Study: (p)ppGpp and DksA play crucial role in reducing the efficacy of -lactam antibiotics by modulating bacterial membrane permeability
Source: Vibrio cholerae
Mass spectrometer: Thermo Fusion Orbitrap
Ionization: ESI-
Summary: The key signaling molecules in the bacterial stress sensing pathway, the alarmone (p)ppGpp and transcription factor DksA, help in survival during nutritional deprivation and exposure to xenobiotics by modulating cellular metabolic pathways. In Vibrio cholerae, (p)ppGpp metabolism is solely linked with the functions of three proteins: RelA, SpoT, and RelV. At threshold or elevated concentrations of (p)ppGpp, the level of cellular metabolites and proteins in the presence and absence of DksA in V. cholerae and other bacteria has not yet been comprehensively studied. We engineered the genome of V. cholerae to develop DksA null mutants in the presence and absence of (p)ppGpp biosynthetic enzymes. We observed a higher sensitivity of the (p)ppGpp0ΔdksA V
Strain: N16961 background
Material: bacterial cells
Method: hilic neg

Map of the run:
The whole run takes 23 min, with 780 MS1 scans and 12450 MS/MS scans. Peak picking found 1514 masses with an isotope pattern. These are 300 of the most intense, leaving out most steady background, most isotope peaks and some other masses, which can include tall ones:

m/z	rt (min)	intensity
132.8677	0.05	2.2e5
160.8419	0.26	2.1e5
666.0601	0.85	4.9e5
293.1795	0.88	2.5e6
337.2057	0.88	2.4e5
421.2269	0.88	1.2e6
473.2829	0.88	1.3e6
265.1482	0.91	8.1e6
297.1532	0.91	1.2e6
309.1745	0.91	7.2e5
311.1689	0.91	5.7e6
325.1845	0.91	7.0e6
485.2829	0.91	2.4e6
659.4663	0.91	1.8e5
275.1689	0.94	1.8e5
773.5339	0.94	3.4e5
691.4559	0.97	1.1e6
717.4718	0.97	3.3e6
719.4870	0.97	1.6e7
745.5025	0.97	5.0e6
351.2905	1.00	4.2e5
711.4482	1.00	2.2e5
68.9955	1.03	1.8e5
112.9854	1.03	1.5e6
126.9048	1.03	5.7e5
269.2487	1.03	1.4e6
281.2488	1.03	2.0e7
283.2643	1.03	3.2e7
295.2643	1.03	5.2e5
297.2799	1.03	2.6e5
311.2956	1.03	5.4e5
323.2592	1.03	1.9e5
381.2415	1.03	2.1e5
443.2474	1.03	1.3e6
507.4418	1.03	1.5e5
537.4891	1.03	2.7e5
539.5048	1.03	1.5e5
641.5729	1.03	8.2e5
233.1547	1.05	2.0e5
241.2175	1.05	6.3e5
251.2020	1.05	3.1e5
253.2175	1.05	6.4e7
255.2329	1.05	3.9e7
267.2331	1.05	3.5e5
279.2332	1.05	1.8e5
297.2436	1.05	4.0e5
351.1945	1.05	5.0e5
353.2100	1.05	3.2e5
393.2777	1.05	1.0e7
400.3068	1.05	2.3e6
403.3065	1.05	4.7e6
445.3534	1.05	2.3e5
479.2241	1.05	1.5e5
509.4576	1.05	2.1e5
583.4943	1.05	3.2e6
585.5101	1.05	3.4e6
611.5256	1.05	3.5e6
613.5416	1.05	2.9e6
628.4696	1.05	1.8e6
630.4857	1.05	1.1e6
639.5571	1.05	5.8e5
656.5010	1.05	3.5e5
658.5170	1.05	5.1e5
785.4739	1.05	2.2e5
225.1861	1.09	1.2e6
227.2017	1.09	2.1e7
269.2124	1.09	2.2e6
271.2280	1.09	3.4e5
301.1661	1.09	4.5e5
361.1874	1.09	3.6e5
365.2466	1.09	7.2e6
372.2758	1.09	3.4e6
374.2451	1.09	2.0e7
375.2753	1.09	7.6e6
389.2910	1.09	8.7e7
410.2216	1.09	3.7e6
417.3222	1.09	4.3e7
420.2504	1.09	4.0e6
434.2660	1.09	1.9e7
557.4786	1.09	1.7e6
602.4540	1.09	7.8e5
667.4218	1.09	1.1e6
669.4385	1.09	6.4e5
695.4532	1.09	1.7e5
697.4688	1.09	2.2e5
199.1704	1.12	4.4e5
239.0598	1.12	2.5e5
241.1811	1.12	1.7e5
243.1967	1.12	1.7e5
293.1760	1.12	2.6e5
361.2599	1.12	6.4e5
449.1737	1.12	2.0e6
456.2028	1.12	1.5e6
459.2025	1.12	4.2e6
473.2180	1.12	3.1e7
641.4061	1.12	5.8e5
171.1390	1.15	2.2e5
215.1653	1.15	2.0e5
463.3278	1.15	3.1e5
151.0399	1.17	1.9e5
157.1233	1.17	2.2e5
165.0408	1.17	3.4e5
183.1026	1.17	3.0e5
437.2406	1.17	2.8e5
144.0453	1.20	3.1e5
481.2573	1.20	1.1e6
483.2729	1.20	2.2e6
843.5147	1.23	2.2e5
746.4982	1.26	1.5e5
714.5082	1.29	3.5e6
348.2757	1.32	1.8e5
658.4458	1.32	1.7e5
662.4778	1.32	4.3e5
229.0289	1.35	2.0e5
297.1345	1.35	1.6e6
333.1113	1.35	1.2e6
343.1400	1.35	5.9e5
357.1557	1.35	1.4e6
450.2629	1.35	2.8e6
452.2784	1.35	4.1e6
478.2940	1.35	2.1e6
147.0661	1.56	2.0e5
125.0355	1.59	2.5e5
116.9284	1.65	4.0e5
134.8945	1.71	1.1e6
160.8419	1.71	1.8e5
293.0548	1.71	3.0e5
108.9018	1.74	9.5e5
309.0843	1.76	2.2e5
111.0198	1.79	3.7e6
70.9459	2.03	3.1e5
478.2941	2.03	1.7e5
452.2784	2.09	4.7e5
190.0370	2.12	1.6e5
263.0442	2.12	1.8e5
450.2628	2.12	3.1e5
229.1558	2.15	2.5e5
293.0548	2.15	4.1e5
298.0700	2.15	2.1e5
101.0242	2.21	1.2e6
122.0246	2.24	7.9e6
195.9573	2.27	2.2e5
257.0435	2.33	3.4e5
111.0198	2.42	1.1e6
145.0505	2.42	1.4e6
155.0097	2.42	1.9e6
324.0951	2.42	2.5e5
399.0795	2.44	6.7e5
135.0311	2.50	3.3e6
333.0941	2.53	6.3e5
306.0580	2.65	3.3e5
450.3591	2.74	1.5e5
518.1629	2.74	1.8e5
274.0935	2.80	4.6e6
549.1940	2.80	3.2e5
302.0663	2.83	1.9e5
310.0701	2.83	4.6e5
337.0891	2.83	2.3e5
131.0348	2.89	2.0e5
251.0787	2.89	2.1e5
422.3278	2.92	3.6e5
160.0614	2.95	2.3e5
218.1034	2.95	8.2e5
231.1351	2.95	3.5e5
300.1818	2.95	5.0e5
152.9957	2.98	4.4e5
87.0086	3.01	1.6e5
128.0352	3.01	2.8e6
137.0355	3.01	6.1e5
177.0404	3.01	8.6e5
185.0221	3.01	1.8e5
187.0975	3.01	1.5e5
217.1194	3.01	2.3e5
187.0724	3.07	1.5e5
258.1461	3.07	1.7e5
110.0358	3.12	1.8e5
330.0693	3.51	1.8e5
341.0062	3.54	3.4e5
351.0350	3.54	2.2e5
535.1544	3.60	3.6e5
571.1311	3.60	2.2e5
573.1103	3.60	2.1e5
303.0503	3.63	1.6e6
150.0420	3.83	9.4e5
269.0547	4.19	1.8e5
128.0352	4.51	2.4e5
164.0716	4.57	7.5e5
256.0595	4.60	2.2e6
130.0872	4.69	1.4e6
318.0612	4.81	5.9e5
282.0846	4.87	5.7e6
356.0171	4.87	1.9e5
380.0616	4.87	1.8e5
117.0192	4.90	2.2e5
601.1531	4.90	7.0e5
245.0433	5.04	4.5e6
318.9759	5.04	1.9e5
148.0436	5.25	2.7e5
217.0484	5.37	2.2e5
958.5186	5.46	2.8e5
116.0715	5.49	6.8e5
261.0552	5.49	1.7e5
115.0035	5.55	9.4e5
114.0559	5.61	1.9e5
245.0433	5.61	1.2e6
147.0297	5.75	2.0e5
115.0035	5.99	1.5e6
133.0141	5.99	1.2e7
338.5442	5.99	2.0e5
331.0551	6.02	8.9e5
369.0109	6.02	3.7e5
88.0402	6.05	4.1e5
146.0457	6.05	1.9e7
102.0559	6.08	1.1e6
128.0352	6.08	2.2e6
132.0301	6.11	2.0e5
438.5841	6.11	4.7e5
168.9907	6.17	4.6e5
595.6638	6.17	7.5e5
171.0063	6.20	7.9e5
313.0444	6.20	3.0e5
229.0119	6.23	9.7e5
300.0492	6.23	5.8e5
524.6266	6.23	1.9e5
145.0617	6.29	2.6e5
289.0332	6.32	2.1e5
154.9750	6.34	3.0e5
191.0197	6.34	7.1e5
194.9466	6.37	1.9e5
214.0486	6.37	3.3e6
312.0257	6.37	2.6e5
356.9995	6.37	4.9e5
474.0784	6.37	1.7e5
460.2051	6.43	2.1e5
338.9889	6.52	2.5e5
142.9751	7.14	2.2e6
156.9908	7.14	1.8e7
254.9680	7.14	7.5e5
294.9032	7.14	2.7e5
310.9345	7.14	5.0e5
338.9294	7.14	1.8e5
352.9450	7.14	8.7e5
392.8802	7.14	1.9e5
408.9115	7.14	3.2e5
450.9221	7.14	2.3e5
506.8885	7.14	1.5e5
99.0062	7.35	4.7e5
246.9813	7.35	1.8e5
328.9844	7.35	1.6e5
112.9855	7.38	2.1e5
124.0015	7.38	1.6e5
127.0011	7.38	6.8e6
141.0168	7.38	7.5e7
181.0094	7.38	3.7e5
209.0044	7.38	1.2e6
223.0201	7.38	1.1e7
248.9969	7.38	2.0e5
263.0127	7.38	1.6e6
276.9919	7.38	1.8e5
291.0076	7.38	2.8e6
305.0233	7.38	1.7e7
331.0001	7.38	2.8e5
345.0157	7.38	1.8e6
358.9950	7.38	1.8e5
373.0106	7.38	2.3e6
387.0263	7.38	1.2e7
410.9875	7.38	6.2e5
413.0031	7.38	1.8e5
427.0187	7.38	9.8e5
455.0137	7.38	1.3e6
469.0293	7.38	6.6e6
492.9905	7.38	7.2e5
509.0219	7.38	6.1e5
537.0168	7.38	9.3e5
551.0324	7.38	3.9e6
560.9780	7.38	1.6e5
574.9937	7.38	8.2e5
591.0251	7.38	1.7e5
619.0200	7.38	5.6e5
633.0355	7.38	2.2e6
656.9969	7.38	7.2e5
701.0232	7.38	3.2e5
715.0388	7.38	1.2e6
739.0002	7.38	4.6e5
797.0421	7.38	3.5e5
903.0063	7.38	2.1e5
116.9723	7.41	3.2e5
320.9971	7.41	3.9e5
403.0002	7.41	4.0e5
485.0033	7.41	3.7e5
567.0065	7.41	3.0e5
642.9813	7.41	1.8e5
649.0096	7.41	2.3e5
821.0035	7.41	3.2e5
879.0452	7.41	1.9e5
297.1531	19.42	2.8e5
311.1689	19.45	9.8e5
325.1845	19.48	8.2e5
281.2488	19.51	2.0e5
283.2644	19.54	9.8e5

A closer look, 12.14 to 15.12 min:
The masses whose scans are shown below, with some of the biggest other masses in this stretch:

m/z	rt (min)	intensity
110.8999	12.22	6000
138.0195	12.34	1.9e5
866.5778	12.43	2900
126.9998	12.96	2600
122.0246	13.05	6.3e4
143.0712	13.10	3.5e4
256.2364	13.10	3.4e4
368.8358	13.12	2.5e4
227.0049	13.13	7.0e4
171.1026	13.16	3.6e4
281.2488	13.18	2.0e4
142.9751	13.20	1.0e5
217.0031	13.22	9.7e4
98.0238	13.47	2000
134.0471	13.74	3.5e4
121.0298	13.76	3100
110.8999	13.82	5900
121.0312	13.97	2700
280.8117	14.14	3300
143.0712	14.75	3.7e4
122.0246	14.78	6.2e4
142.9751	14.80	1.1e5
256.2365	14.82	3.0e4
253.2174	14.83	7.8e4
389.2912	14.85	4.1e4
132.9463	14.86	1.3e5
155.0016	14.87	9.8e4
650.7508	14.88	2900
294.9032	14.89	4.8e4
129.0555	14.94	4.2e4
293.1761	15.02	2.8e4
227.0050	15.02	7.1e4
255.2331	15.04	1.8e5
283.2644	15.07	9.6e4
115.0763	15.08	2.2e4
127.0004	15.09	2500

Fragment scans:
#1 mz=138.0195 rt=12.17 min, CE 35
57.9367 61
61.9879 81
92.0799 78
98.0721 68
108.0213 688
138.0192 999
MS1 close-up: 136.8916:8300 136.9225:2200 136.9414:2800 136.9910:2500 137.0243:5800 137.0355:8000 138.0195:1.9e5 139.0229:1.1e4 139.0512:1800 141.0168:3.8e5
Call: Ion formula C6H4NO3-; adduct and structure open.

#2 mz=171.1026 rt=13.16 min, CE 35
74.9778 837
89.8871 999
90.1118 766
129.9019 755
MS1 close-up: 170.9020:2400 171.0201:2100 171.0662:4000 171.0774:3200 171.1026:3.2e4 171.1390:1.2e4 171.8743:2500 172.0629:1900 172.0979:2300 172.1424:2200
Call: Best ion formula, uncertain: C9H15O3-. Some main peaks are unassigned, so the spectrum may be mixed.

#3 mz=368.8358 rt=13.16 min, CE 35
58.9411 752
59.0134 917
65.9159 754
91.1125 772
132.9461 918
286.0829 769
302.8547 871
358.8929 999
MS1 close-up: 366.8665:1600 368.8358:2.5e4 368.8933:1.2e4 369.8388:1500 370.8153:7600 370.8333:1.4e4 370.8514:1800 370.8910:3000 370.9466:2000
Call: Reads as inorganic or metal-containing ion. Confidence 0.65.

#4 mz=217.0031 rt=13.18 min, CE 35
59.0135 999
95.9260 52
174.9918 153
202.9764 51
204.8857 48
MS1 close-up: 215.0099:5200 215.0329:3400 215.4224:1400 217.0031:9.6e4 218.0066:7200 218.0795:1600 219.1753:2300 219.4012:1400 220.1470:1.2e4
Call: Neutral losses: C2H2O to 174.9918. Tentative formulas, best first: C4H11O6P2- 0.10.

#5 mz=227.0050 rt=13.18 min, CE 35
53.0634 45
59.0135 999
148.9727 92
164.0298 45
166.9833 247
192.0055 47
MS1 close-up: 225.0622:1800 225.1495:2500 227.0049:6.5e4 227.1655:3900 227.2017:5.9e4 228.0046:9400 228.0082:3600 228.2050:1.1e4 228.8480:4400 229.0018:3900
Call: Neutral losses: C2H4O2 to 166.9833. Tentative formulas, best first: C6H11O5S2- 0.39.

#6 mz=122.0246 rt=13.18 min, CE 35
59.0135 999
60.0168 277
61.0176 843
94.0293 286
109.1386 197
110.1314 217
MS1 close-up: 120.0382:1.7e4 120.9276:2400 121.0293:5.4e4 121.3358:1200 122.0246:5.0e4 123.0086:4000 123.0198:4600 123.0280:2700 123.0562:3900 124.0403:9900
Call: Best ion formula, uncertain: C6H4NO2-.

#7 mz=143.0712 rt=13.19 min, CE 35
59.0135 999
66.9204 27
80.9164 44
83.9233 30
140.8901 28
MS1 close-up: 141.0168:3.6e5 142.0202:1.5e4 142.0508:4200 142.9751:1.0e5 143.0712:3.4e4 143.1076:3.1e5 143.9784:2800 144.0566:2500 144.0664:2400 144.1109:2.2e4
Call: C7H11O3-; most likely C7H12O3 as [M-H]-. No structure assigned. Confidence 0.83. The spectrum may be mixed.
Annotated peaks: 59.0135 = C2H3O2- (C5H8O lost)

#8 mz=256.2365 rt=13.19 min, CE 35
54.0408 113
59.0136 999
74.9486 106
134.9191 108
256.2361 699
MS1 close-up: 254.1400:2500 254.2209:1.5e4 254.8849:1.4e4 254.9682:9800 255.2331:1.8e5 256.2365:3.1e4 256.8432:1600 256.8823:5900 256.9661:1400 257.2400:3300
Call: Ion formula C16H31O2-; adduct and structure open. The selected precursor is its M+1 isotope peak. Confidence 0.98.

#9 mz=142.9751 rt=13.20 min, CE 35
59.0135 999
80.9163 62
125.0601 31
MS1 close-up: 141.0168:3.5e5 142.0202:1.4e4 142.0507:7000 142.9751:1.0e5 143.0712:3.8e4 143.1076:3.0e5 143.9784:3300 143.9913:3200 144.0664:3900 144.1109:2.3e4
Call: Best ion formula, uncertain: C2H4ClO5-. Another ion of the same compound would help confirm this. Confidence 0.84. The spectrum may be mixed.

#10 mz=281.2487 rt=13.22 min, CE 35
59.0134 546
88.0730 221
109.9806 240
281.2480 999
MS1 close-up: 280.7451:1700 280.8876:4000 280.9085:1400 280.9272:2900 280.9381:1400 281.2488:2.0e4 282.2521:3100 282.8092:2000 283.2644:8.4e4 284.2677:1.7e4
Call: Ion formula C18H33O2-; adduct and structure open. Confidence 0.92.
Chance of each structure for C18H34O2 [M-H]-: 11E-Hexadecenyl acetate, CCCCC=CCCCCCCCCCCOC(C)=O (0.05); 7-Hexadecenyl acetate, CCCCCCCCC=CCCCCCCOC(C)=O (0.05); something else (0.90)
Annotated peaks: 59.0134 = C2H3O2-; 281.2480 = C18H33O2- precursor

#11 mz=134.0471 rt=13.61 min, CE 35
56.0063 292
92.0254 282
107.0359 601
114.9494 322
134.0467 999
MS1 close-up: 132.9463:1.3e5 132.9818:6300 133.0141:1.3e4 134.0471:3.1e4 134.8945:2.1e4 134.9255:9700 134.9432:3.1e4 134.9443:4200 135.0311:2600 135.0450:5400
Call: Ion formula C5H4N5-; adduct and structure open. Confidence 1.00.
Annotated peaks: 92.0254 = C4H2N3- (CH2N2 lost); 107.0359 = C4H3N4- (HCN lost); 134.0467 = C5H4N5- precursor

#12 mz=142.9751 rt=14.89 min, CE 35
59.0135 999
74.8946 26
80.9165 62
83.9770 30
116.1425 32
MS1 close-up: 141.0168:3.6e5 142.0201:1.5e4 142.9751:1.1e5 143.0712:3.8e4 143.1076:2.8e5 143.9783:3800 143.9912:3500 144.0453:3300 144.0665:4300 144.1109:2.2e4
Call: Best ion formula, uncertain: C2H4ClO5-. Another ion of the same compound would help confirm this. Confidence 0.85. The spectrum may be mixed.

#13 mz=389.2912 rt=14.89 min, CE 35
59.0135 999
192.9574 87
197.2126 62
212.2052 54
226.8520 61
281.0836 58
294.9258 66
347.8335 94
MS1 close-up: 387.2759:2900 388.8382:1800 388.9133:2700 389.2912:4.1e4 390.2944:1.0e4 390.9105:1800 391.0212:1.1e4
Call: Best ion formula, uncertain: C21H41O6-. Confidence 0.70.
Annotated peaks: 59.0135 = C2H3O2-

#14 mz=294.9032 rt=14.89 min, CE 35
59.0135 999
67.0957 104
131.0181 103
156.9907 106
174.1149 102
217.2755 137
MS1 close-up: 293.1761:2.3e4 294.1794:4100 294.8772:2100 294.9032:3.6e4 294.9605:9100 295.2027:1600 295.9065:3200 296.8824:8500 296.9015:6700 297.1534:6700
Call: Likely salt cluster ion: C4H6O8ClK2-. This scan alone may not settle the call. Confidence 0.95.

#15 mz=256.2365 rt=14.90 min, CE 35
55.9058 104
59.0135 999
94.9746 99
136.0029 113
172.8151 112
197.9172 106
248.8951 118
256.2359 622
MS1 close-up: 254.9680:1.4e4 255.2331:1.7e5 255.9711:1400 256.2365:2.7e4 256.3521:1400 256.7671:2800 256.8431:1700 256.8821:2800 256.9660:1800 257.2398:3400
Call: Ion formula C16H31O2-; adduct and structure open. The selected precursor is its M+1 isotope peak. Confidence 0.98.

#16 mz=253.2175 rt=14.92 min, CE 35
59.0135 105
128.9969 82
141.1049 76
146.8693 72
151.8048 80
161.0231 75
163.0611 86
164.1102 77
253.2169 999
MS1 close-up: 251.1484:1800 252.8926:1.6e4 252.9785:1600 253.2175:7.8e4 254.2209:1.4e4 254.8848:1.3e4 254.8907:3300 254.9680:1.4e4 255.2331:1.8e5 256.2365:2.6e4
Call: Best ion formula, uncertain: C16H29O2-.

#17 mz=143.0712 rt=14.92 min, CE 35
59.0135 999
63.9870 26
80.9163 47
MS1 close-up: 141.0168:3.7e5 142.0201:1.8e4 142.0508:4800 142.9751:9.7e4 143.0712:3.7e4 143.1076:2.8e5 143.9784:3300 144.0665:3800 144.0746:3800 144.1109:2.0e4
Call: C7H11O3-; most likely C7H12O3 as [M-H]-. No structure assigned. Confidence 0.89. The spectrum may be mixed.
Annotated peaks: 59.0135 = C2H3O2- (C5H8O lost)

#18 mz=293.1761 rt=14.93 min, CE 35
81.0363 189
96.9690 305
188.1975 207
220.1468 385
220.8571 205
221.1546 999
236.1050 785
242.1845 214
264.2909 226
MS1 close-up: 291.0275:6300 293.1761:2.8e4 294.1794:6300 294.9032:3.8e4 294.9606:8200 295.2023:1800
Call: Ion formula C17H25O4-; adduct and structure open. This scan alone may not settle the call. Confidence 0.98.
Annotated peaks: 220.1468 = C14H20O2-•; 221.1546 = C14H21O2- (C3H4O2 lost); 236.1050 = C13H16O4-•

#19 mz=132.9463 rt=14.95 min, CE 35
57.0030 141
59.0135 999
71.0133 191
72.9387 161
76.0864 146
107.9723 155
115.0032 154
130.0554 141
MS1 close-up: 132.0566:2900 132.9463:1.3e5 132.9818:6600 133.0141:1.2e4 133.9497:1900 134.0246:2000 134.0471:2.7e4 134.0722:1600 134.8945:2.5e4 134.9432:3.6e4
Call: Not annotated.

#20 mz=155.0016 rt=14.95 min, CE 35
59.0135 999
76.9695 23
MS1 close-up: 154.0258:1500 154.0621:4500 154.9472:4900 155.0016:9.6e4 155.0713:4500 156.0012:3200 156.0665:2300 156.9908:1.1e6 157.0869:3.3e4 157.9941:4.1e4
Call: Best ion formula, uncertain: C3H7O5S-. This spectrum alone may not be enough to confirm it. Confidence 0.84.
Chance of each structure for C3H8O5S [M-H]-: LLQ, O=S(=O)(O)CC(O)CO (0.45); 2,2-dihydroxypropane-1-sulfonic acid, CC(O)(O)CS(=O)(=O)O (0.03); something else (0.52)
Annotated peaks: 59.0135 = C2H3O2- (CH4O3S lost)

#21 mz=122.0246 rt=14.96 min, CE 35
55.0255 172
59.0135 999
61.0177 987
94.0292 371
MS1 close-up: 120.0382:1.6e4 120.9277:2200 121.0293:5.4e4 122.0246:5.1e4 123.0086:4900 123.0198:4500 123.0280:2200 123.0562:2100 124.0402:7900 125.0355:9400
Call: Ion formula C6H4NO2-; adduct and structure open. This scan alone may not settle the call.

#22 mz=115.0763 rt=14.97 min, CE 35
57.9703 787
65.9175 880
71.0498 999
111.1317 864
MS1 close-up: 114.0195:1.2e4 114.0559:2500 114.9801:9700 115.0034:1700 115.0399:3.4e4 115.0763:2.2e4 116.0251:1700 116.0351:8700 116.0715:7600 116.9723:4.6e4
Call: Best ion formula, uncertain: C6H11O2-. Some main peaks are unassigned, so the spectrum may be mixed. The spectrum may be mixed.

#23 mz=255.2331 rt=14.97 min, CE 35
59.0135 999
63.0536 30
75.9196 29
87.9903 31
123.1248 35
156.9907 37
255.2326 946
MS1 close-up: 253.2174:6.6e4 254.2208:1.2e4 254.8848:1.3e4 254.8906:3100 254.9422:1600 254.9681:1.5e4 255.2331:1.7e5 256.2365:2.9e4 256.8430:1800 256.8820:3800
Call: C16H31O2-; most likely C16H32O2 as [M-H]-. No structure assigned. Confidence 0.86.
Chance of each structure for C16H32O2 [M-H]-: Tetradecyl acetate, CCCCCCCCCCCCCCOC(C)=O (0.15); tetradecan-2-yl acetate, CCCCCCCCCCCCC(C)OC(C)=O (0.04); tetradecan-6-yl acetate, CCCCCCCCC(CCCCC)OC(C)=O (0.04); tetradecan-7-yl acetate, CCCCCCCC(CCCCCC)OC(C)=O (0.03); something else (0.74)
Annotated peaks: 59.0135 = C2H3O2- (C14H28 lost); 255.2326 = C16H31O2- precursor

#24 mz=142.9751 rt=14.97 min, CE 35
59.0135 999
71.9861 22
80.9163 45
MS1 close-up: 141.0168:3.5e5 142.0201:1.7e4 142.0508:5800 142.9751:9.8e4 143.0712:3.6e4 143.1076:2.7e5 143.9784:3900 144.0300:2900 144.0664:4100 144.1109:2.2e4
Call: Best ion formula, uncertain: C2H4ClO5-. Another ion of the same compound would help confirm this. Confidence 0.89. The spectrum may be mixed.

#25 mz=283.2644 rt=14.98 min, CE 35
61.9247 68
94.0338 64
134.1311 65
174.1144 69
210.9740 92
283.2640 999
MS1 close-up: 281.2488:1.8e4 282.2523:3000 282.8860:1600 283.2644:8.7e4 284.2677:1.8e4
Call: Best ion formula, uncertain: C18H35O2-.

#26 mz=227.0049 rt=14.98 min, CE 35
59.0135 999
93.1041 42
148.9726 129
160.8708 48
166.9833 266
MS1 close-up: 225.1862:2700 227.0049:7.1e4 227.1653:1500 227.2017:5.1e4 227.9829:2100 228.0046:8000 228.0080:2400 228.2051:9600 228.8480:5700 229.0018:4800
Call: Neutral losses: C2H4O2 to 166.9833. Tentative formulas, best first: C6H11O5S2- 0.20.

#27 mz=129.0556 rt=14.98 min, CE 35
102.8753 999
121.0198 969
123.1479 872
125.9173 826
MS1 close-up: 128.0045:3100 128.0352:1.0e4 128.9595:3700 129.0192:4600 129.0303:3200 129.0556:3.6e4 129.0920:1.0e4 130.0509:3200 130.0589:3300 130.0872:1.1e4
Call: Best ion formula, uncertain: C6H9O3-. This scan alone may not settle the call. Some main peaks are unassigned, so the spectrum may be mixed.

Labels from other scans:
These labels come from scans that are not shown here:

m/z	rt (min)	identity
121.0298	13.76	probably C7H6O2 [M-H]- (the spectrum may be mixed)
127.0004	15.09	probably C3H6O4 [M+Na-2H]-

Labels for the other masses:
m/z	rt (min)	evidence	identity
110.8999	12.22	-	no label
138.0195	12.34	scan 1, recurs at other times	probably C6H4NO3- (perhaps background, or a peak's tail)
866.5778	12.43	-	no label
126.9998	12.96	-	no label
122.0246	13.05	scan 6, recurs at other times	tentatively C6H4NO2- (perhaps background, or a peak's tail)
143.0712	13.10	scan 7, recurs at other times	probably C7H12O3 [M-H]- (the spectrum may be mixed) (perhaps background, or a peak's tail)
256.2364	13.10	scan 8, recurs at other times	perhaps an isotope peak of C16H31O2- (perhaps background, or a peak's tail)
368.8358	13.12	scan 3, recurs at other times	probably an inorganic or metal-containing ion (perhaps background, or a peak's tail)
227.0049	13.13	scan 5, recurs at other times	no label (perhaps background, or a peak's tail)
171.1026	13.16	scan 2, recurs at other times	tentatively C9H15O3- (the spectrum may be mixed) (perhaps background, or a peak's tail)
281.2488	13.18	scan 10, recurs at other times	C18H33O2- (perhaps background, or a peak's tail)
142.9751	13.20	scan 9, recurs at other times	tentatively C2H4ClO5- (the spectrum may be mixed) (perhaps background, or a peak's tail)
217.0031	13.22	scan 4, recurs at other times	no label (perhaps background, or a peak's tail)
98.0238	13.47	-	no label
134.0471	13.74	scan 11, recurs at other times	C5H4N5- (perhaps background, or a peak's tail)
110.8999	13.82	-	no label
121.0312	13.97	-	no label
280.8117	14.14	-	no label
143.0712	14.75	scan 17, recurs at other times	probably C7H12O3 [M-H]- (the spectrum may be mixed) (perhaps background, or a peak's tail)
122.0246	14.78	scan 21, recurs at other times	probably C6H4NO2- (perhaps background, or a peak's tail)
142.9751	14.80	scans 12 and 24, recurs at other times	tentatively C2H4ClO5- (the spectrum may be mixed) (perhaps background, or a peak's tail)
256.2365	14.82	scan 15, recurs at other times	perhaps an isotope peak of C16H31O2- (perhaps background, or a peak's tail)
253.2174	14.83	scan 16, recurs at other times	tentatively C16H29O2- (perhaps background, or a peak's tail)
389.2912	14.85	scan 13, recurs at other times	tentatively C21H41O6- (perhaps background, or a peak's tail)
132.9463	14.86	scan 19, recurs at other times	no label (perhaps background, or a peak's tail)
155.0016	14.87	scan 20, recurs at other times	tentatively C3H7O5S- (perhaps background, or a peak's tail)
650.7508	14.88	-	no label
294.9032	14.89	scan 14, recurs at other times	probably a salt cluster ion (perhaps background, or a peak's tail)
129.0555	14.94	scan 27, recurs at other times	tentatively C6H9O3- (the spectrum may be mixed) (perhaps background, or a peak's tail)
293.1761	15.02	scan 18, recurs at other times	probably C17H25O4- (perhaps background, or a peak's tail)
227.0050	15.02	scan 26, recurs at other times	no label (perhaps background, or a peak's tail)
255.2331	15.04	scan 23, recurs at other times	probably C16H32O2 [M-H]- (perhaps background, or a peak's tail)
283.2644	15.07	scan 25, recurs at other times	tentatively C18H35O2- (perhaps background, or a peak's tail)
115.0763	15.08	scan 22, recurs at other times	tentatively C6H11O2- (the spectrum may be mixed) (perhaps background, or a peak's tail)